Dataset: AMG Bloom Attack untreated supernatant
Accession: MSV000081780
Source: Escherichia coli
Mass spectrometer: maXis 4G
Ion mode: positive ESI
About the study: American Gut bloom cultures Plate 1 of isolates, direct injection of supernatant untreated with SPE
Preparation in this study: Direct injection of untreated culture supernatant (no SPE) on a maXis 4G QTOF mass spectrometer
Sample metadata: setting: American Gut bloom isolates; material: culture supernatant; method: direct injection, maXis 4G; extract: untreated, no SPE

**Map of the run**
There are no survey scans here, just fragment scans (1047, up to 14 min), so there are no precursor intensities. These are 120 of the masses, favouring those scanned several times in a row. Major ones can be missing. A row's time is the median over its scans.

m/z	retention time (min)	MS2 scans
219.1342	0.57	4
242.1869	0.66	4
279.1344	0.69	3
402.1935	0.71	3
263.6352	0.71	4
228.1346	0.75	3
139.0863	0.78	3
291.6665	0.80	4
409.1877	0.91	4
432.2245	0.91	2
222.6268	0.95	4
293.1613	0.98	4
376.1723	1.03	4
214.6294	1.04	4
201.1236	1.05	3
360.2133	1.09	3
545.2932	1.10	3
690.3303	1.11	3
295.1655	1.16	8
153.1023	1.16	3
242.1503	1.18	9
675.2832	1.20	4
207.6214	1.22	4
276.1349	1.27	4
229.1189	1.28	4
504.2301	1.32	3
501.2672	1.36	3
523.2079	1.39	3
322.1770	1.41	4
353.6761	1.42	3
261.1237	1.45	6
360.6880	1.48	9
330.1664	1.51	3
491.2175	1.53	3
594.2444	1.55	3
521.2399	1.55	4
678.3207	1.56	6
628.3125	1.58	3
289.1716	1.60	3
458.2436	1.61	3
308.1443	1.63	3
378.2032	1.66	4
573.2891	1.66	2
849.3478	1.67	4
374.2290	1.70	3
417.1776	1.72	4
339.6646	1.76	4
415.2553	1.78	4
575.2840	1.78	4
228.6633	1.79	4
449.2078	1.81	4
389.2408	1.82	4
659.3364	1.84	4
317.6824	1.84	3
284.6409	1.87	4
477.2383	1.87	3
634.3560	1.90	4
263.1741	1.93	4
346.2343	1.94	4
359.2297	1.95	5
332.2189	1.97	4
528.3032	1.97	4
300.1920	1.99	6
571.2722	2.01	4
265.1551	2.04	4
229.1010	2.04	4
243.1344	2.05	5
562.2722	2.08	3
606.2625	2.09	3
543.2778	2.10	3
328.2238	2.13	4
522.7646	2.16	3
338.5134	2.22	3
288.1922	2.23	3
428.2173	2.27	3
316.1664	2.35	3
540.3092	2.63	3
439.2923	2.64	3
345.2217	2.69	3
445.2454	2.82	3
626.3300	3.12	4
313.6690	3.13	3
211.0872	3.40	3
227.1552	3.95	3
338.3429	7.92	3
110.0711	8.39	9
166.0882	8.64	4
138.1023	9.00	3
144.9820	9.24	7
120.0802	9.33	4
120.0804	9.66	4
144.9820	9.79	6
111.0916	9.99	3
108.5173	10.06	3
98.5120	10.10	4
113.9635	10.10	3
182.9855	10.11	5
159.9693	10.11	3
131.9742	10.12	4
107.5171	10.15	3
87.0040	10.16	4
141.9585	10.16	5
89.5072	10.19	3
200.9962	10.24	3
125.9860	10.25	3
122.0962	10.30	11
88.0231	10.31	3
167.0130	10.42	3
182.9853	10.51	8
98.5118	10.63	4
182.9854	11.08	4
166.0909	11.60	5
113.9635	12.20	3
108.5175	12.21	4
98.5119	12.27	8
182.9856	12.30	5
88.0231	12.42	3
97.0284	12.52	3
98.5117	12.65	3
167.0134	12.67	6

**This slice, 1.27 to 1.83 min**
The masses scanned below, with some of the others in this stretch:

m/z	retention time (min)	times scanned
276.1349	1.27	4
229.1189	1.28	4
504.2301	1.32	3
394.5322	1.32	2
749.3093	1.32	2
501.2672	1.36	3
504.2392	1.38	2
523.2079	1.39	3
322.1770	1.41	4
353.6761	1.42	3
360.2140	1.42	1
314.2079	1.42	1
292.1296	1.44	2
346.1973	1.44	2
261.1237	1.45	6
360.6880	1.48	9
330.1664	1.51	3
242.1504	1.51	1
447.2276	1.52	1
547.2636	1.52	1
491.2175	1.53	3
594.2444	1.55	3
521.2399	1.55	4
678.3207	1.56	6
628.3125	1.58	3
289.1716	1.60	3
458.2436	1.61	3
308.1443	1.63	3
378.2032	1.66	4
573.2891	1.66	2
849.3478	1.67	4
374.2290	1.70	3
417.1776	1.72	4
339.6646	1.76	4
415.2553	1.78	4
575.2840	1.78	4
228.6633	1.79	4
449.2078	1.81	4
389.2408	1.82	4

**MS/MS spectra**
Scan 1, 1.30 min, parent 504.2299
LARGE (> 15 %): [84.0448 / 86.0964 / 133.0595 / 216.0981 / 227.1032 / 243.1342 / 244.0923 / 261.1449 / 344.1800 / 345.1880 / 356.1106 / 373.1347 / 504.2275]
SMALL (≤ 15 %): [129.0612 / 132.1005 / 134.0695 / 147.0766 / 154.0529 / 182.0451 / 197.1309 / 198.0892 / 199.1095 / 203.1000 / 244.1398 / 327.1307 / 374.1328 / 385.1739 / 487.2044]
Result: C20H34N5O10+; most likely C20H33N5O10 as [M+H]+. No structure assigned. (p = 0.97).
Peak assignments:
  84.0448: C4H6NO+
  86.0964: C5H12N+
  147.0766: C5H11N2O3+
  154.0529: C10H6N2+•
  199.1095: C12H13N3+•
  216.0981: C8H14N3O4+
  227.1032: C10H15N2O4+
  243.1342: C11H19N2O4+
  244.0923: C9H14N3O5+
  261.1449: C11H21N2O5+
  327.1307: C13H19N4O6+ (loss of C7H15NO4)
  344.1800: C15H26N3O6+ (loss of C5H8N2O4)
  345.1880: C12H29N2O9+ (loss of C8H5N3O)
  373.1347: C14H21N4O8+ (loss of C6H13NO2)
  487.2044: C20H31N4O10+ (loss of NH3)
  504.2275: precursor

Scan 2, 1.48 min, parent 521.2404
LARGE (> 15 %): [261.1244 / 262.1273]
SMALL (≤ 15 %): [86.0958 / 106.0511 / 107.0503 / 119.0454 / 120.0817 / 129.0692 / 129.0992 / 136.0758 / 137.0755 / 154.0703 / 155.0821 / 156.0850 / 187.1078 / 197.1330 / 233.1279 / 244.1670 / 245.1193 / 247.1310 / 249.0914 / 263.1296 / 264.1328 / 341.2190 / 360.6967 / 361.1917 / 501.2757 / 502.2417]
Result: Ion formula C28H33N4O6+; adduct and structure open. (p = 1.00). Likely class: Carboxylic acids and derivatives.
Peak assignments:
  136.0758: C8H10NO+
  155.0821: C7H11N2O2+
  261.1244: C14H17N2O3+

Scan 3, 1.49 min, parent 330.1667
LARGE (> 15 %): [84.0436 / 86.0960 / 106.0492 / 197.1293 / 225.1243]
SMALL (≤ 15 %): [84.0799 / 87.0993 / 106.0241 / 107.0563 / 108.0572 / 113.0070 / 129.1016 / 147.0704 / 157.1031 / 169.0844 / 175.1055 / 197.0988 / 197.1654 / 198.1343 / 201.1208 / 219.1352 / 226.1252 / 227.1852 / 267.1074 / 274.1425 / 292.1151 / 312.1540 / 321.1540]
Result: Ion formula C14H24N3O6+; adduct and structure open. (p = 1.00).
Peak assignments:
  84.0436: C4H6NO+
  84.0799: C5H10N+
  86.0960: C5H12N+
  106.0492: C3H8NO3+
  129.1016: C6H13N2O+
  197.1293: C10H17N2O2+ (loss of C4H7NO4)
  219.1352: C9H19N2O4+ (loss of C5H5NO2)
  225.1243: C11H17N2O3+ (loss of C3H7NO3)
  312.1540: C14H22N3O5+ (loss of H2O)
Structure candidates, most likely first:
  0.12 Glu-Leu-Ser, CC(C)CC(NC(=O)C(N)CCC(=O)O)C(=O)NC(CO)C(=O)O as [M+H-H2O]+
  0.07 CC(C)CC(NC(=O)C1CCC(=O)N1)C(=O)NC(CO)C(=O)O as [M+H]+ (in silico)
  0.04 Glu-Ile-Ser, CCC(C)C(NC(=O)C(N)CCC(=O)O)C(=O)NC(CO)C(=O)O as [M+H-H2O]+
  0.77 none of these

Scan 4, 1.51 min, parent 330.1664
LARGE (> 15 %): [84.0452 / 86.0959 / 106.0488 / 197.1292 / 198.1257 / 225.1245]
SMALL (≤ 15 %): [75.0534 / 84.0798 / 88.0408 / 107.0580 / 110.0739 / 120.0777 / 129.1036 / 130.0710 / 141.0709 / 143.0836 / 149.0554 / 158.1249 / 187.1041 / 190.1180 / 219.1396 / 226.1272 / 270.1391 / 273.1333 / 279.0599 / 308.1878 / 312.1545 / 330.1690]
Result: Ion formula C14H24N3O6+; adduct and structure open. (p = 1.00).
Peak assignments:
  84.0452: C4H6NO+
  84.0798: C5H10N+
  86.0959: C5H12N+
  106.0488: C3H8NO3+
  149.0554: C4H9N2O4+ (loss of C10H15NO2)
  190.1180: C7H16N3O3+ (loss of C7H8O3)
  197.1292: C10H17N2O2+ (loss of C4H7NO4)
  225.1245: C11H17N2O3+ (loss of C3H7NO3)
  273.1333: C13H21O6+ (loss of CH3N3)
  312.1545: C14H22N3O5+ (loss of H2O)
  330.1690: precursor
Structure candidates, most likely first:
  0.12 Glu-Leu-Ser, CC(C)CC(NC(=O)C(N)CCC(=O)O)C(=O)NC(CO)C(=O)O as [M+H-H2O]+
  0.07 CC(C)CC(NC(=O)C1CCC(=O)N1)C(=O)NC(CO)C(=O)O as [M+H]+ (in silico)
  0.04 Glu-Ile-Ser, CCC(C)C(NC(=O)C(N)CCC(=O)O)C(=O)NC(CO)C(=O)O as [M+H-H2O]+
  0.77 none of these

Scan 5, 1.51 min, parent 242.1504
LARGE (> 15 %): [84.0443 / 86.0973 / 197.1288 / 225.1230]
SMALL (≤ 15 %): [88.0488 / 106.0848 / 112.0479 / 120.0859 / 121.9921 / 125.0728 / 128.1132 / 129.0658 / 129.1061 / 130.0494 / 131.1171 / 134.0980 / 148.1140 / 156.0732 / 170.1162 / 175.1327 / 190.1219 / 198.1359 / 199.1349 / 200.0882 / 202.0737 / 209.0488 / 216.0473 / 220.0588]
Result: C11H20N3O3+; most likely C11H19N3O3 as [M+H]+. No structure assigned. (p = 0.92).
Peak assignments:
  84.0443: C4H6NO+ (loss of C7H14N2O2)
  86.0973: C5H12N+ (loss of C6H8N2O3)
  129.0658: C5H9N2O2+ (loss of C6H11NO)
  130.0494: C5H8NO3+ (loss of C6H12N2)
  131.1171: C6H15N2O+ (loss of C5H5NO2)
  175.1327: C9H19O3+ (loss of C2HN3)
  197.1288: C10H17N2O2+ (loss of CH3NO)
  225.1230: C11H17N2O3+ (loss of NH3)
Structure candidates for C11H19N3O3 [M+H]+, most likely first:
  0.08 CCC(C)C(NC(=O)C1CCC(=O)N1)C(N)=O (in silico)
  0.04 CC(C)CC(NC(=O)C1CCC(=O)N1)C(N)=O
  0.03 CCCCC(NC(=O)C1CCC(=O)N1)C(N)=O
  0.85 none of these

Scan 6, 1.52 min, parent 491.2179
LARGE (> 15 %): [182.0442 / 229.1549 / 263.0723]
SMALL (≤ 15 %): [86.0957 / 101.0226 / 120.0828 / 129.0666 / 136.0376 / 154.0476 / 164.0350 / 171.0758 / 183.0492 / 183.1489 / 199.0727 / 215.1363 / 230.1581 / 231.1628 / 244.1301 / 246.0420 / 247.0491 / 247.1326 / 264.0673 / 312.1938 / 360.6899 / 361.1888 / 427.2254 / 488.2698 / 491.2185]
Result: C20H35N4O8S+; most likely C20H34N4O8S as [M+H]+. No structure assigned. (p = 0.96). Likely class: Polypeptides.
Peak assignments:
  101.0226: C4H5O3+
  171.0758: C7H11N2O3+
  182.0442: C8H8NO4+
  229.1549: C11H21N2O3+
  246.0420: C9H12NO5S+
  247.1326: C15H19O3+
  491.2185: precursor

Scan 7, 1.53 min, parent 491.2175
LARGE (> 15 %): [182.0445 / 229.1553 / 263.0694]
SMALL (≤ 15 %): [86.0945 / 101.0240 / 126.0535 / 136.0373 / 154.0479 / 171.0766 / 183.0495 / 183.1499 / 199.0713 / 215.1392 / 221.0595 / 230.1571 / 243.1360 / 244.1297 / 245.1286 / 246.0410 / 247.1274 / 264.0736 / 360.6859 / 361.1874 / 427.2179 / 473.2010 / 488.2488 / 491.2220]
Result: C20H35N4O8S+; most likely C20H34N4O8S as [M+H]+. No structure assigned. (p = 0.98). Likely class: Polypeptides.
Peak assignments:
  171.0766: C7H11N2O3+
  182.0445: C8H8NO4+
  229.1553: C11H21N2O3+
  491.2220: precursor

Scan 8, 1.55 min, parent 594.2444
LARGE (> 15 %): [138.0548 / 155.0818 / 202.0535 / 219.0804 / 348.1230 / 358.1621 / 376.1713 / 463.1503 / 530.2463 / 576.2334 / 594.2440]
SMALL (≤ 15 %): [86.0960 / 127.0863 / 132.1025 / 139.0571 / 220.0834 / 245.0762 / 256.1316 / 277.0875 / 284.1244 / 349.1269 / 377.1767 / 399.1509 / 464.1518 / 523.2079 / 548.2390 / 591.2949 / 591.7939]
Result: C23H40N5O11S+; most likely C23H39N5O11S as [M+H]+. No structure assigned. (p = 0.97).
Peak assignments:
  86.0960: C5H12N+
  127.0863: C6H11N2O+
  132.1025: C6H14NO2+
  138.0548: C7H8NO2+
  155.0818: C7H11N2O2+
  202.0535: C8H12NO3S+
  245.0762: C9H13N2O6+
  284.1244: C12H18N3O5+
  376.1713: C15H26N3O8+
  399.1509: C16H23N4O8+ (loss of C7H17NO3S)
  523.2079: C20H35N4O10S+ (loss of C3H5NO)
  548.2390: C22H38N5O9S+ (loss of CH2O2)
  576.2334: C23H38N5O10S+ (loss of H2O)
  594.2440: precursor

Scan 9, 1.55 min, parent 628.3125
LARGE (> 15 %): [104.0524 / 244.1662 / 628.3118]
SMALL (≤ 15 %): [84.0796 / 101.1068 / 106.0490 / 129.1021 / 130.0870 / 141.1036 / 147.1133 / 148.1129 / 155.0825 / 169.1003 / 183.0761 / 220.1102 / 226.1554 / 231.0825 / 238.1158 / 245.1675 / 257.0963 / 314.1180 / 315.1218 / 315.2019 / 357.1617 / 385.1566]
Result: C27H46N7O8S+; most likely C27H45N7O8S as [M+H]+. No structure assigned. (p = 0.97).
Peak assignments:
  101.1068: C5H13N2+
  104.0524: C4H10NS+
  129.1021: C6H13N2O+
  130.0870: C6H12NO2+
  147.1133: C6H15N2O2+
  183.0761: C8H11N2O3+
  226.1554: C11H20N3O2+
  244.1662: C11H22N3O3+
  315.2019: C14H27N4O4+
  628.3118: precursor
Structure candidates for C27H45N7O8S [M+H]+, most likely first:
  0.20 CSCCC(NC(=O)C(C)NC(=O)C1CCC(=O)N1)C(=O)NC(C)C(=O)N1CCCC1C(=O)NC(CCCCN)C(=O)O (in silico)
  0.80 none of these

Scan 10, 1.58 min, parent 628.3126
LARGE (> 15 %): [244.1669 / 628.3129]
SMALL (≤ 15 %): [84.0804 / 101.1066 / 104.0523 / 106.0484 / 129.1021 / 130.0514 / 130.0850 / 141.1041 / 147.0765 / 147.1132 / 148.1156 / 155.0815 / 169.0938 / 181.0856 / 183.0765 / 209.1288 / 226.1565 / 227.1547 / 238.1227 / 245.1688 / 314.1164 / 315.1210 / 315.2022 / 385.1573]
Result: C27H46N7O8S+; most likely C27H45N7O8S as [M+H]+. No structure assigned. (p = 0.97).
Peak assignments:
  84.0804: C5H10N+
  104.0523: C4H10NS+
  129.1021: C6H13N2O+
  147.1132: C6H15N2O2+
  155.0815: C7H11N2O2+
  183.0765: C8H11N2O3+
  315.2022: C14H27N4O4+
  628.3129: precursor
Structure candidates for C27H45N7O8S [M+H]+, most likely first:
  0.20 CSCCC(NC(=O)C(C)NC(=O)C1CCC(=O)N1)C(=O)NC(C)C(=O)N1CCCC1C(=O)NC(CCCCN)C(=O)O (in silico)
  0.80 none of these

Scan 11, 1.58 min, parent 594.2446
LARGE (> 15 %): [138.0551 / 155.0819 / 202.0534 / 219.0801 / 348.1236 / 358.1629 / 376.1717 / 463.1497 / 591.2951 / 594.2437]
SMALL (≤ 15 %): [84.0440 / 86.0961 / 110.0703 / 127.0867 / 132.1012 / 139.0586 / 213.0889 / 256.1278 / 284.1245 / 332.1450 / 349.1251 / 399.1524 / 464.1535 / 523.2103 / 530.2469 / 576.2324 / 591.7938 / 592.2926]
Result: C23H40N5O11S+; most likely C23H39N5O11S as [M+H]+. No structure assigned. (p = 0.98).
Peak assignments:
  84.0440: C4H6NO+
  86.0961: C5H12N+
  110.0703: C5H8N3+
  127.0867: C6H11N2O+
  132.1012: C6H14NO2+
  138.0551: C7H8NO2+
  155.0819: C7H11N2O2+
  202.0534: C8H12NO3S+
  284.1245: C12H18N3O5+
  332.1450: C13H22N3O7+
  376.1717: C15H26N3O8+
  463.1497: C17H27N4O9S+ (loss of C6H13NO2)
  576.2324: C23H38N5O10S+ (loss of H2O)
  594.2437: precursor

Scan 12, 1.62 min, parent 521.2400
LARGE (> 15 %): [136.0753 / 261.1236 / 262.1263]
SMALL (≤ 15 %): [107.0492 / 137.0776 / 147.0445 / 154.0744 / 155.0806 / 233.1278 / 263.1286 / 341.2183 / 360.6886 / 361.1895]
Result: Ion formula C28H33N4O6+; adduct and structure open. (p = 1.00).
Peak assignments:
  136.0753: C8H10NO+
  155.0806: C7H11N2O2+
  261.1236: C14H17N2O3+

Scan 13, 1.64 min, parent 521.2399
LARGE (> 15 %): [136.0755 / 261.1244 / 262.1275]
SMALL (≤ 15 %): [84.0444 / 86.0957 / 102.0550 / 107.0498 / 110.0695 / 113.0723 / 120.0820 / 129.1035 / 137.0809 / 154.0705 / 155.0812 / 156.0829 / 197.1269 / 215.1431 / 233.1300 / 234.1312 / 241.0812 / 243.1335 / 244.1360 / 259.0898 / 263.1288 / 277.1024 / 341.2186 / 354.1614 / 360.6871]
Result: Ion formula C28H33N4O6+; adduct and structure open. (p = 1.00).
Peak assignments:
  107.0498: C7H7O+
  136.0755: C8H10NO+
  155.0812: C7H11N2O2+
  261.1244: C14H17N2O3+

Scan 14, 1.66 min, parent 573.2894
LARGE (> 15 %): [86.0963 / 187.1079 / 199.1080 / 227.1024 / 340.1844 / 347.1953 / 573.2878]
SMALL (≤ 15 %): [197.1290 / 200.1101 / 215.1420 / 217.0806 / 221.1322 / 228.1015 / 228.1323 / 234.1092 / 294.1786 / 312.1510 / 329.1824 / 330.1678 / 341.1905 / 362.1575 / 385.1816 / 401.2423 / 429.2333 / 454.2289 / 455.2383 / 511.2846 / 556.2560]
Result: C24H41N6O10+; most likely C24H40N6O10 as [M+H]+. No structure assigned. (p = 0.95).
Peak assignments:
  86.0963: C5H12N+
  187.1079: C8H15N2O3+
  197.1290: C10H17N2O2+
  199.1080: C9H15N2O3+
  215.1420: C15H19O+
  221.1322: C17H17+
  228.1015: C14H14NO2+
  228.1323: C8H16N6O2+•
  234.1092: C8H16N3O5+
  347.1953: C19H27N2O4+
  429.2333: C19H33N4O7+ (loss of C5H8N2O3)
  454.2289: C20H32N5O7+ (loss of C4H9NO3)
  573.2878: precursor
Structure candidates for C24H40N6O10 [M+H]+, most likely first:
  0.11 CC(C)CC(NC(=O)C(CCC(=O)O)NC(=O)C1CCCN1)C(=O)NC(CC(N)=O)C(=O)NC(C(=O)O)C(C)O (in silico)
  0.89 none of these

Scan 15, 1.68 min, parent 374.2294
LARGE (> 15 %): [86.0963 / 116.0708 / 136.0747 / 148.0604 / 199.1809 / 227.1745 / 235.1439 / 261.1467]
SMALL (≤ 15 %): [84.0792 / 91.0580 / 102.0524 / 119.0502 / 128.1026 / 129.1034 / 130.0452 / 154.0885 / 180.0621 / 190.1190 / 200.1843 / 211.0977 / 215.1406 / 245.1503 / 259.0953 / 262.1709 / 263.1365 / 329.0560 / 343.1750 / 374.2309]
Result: C17H32N3O6+; most likely C17H31N3O6 as [M+H]+. No structure assigned. (p = 0.98).
Peak assignments:
  86.0963: C5H12N+
  116.0708: C5H10NO2+
  136.0747: C8H10NO+
  148.0604: C5H10NO4+
  199.1809: C11H23N2O+ (loss of C6H9NO5)
  227.1745: C12H23N2O2+ (loss of C5H9NO4)
  374.2309: precursor
Structure candidates for C17H31N3O6 [M+H]+, most likely first:
  0.09 Leu-Leu-Glu, CC(C)CC(N)C(=O)NC(CC(C)C)C(=O)NC(CCC(=O)O)C(=O)O
  0.06 Leu-Ile-Glu, CCC(C)C(NC(=O)C(N)CC(C)C)C(=O)NC(CCC(=O)O)C(=O)O
  0.05 Ile-Leu-Glu, CCC(C)C(N)C(=O)NC(CC(C)C)C(=O)NC(CCC(=O)O)C(=O)O
  0.04 Ile-Ile-Glu, CCC(C)C(N)C(=O)NC(C(=O)NC(CCC(=O)O)C(=O)O)C(C)CC
  0.76 none of these

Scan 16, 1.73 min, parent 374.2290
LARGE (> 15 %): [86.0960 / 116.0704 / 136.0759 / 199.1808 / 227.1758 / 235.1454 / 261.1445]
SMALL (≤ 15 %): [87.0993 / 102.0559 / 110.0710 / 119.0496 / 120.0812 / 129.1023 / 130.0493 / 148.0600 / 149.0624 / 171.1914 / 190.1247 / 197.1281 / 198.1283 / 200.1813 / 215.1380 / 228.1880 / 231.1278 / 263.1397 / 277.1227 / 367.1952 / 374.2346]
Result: C17H32N3O6+; most likely C17H31N3O6 as [M+H]+. No structure assigned. (p = 0.97).
Peak assignments:
  86.0960: C5H12N+
  116.0704: C5H10NO2+
  119.0496: C8H7O+
  120.0812: C8H10N+
  136.0759: C8H10NO+
  148.0600: C5H10NO4+
  199.1808: C11H23N2O+ (loss of C6H9NO5)
  227.1758: C12H23N2O2+ (loss of C5H9NO4)
  261.1445: C11H21N2O5+ (loss of C6H11NO)
  263.1397: C14H19N2O3+
Structure candidates for C17H31N3O6 [M+H]+, most likely first:
  0.09 Leu-Leu-Glu, CC(C)CC(N)C(=O)NC(CC(C)C)C(=O)NC(CCC(=O)O)C(=O)O
  0.06 Leu-Ile-Glu, CCC(C)C(NC(=O)C(N)CC(C)C)C(=O)NC(CCC(=O)O)C(=O)O
  0.05 Ile-Leu-Glu, CCC(C)C(N)C(=O)NC(CC(C)C)C(=O)NC(CCC(=O)O)C(=O)O
  0.04 Ile-Ile-Glu, CCC(C)C(N)C(=O)NC(C(=O)NC(CCC(=O)O)C(=O)O)C(C)CC
  0.76 none of these

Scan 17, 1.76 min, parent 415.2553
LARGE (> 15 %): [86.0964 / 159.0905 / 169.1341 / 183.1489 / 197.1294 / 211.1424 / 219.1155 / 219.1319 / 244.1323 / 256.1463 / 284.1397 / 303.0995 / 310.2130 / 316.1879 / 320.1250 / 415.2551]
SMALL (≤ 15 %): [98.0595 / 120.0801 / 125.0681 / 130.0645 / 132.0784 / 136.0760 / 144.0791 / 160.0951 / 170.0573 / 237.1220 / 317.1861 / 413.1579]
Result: C19H35N4O6+; most likely C19H34N4O6 as [M+H]+. No structure assigned. (p = 0.97).
Peak assignments:
  86.0964: C5H12N+
  98.0595: C5H8NO+
  120.0801: C8H10N+
  130.0645: C9H8N+
  136.0760: C8H10NO+
  159.0905: C10H11N2+
  169.1341: C9H17N2O+
  183.1489: C10H19N2O+
  197.1294: C10H17N2O2+
  219.1155: C17H15+
  237.1220: C12H17N2O3+ (loss of C7H18N2O3)
  256.1463: C17H20O2+•
  284.1397: C16H18N3O2+
  310.2130: C16H28N3O3+ (loss of C3H7NO3)
  317.1861: C18H25N2O3+
  415.2551: precursor

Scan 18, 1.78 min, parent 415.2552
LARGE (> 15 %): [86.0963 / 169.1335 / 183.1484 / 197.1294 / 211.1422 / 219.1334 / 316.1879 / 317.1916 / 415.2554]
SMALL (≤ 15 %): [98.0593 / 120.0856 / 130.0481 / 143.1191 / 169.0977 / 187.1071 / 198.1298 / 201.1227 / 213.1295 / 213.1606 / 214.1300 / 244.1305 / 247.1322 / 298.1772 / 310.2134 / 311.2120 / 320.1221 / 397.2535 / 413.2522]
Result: C19H35N4O6+; most likely C19H34N4O6 as [M+H]+. No structure assigned. (p = 0.95).
Peak assignments:
  86.0963: C5H12N+
  169.0977: C8H13N2O2+
  169.1335: C9H17N2O+
  183.1484: C10H19N2O+
  187.1071: C8H15N2O3+
  197.1294: C10H17N2O2+
  201.1227: C9H17N2O3+
  213.1606: C11H21N2O2+
  219.1334: C9H19N2O4+ (loss of C10H16N2O2)
  310.2134: C16H28N3O3+ (loss of C3H7NO3)

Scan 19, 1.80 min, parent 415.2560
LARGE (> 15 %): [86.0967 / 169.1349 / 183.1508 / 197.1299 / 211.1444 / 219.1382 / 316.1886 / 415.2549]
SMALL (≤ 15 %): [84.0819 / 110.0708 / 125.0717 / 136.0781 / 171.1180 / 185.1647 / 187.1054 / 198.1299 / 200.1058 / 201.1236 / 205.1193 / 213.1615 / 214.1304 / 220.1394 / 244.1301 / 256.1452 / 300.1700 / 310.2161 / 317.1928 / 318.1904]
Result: C19H35N4O6+; most likely C19H34N4O6 as [M+H]+. No structure assigned. (p = 0.92). Likely class: Polypeptides.
Peak assignments:
  86.0967: C5H12N+
  110.0708: C5H8N3+
  125.0717: C6H9N2O+
  185.1647: C10H21N2O+
  201.1236: C9H17N2O3+
  205.1193: C8H17N2O4+
  211.1444: C11H19N2O2+
  219.1382: C14H19O2+ (loss of C5H16N4O4)
  300.1700: C17H22N3O2+
  415.2549: precursor
Structure candidates for C19H34N4O6 [M+H]+, most likely first:
  0.07 CC(C)CC(NC(=O)C1CCCN1C(=O)C(N)C(C)C)C(=O)NC(CO)C(=O)O (in silico)
  0.05 CCC(C)C(NC(=O)C1CCCN1C(=O)C(N)C(C)C)C(=O)NC(CO)C(=O)O (in silico)
  0.88 none of these

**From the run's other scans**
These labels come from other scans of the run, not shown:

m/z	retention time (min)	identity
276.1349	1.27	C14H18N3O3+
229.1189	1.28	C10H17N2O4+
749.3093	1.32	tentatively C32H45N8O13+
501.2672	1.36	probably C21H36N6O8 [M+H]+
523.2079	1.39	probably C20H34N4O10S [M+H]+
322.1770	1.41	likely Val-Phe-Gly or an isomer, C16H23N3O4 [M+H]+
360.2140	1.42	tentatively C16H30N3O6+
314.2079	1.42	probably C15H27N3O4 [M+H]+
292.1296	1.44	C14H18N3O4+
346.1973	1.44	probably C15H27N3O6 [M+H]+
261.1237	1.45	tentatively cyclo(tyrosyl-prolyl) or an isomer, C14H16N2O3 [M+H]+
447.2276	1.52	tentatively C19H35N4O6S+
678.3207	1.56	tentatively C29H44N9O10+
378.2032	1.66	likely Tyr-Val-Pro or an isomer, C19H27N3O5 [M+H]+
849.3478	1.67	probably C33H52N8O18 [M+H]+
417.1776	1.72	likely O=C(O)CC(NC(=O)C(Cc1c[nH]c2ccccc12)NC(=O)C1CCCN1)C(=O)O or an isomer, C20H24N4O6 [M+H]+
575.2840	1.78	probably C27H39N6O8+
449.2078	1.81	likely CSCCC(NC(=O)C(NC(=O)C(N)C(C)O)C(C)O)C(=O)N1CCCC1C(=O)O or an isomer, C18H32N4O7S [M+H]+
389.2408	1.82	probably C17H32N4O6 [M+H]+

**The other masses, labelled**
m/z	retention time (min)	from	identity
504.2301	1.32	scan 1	probably C20H33N5O10 [M+H]+
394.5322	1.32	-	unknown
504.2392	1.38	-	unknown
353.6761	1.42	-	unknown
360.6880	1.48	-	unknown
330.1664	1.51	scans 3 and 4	C14H24N3O6+
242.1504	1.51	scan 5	probably C11H19N3O3 [M+H]+
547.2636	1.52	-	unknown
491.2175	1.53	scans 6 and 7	probably C20H34N4O8S [M+H]+
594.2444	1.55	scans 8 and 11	probably C23H39N5O11S [M+H]+
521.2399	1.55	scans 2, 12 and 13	C28H33N4O6+
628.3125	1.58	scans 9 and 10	probably C27H45N7O8S [M+H]+
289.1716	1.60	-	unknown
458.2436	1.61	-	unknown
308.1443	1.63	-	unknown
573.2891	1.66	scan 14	probably C24H40N6O10 [M+H]+
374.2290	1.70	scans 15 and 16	probably C17H31N3O6 [M+H]+
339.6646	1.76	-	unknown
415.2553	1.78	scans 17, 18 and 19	probably C19H34N4O6 [M+H]+
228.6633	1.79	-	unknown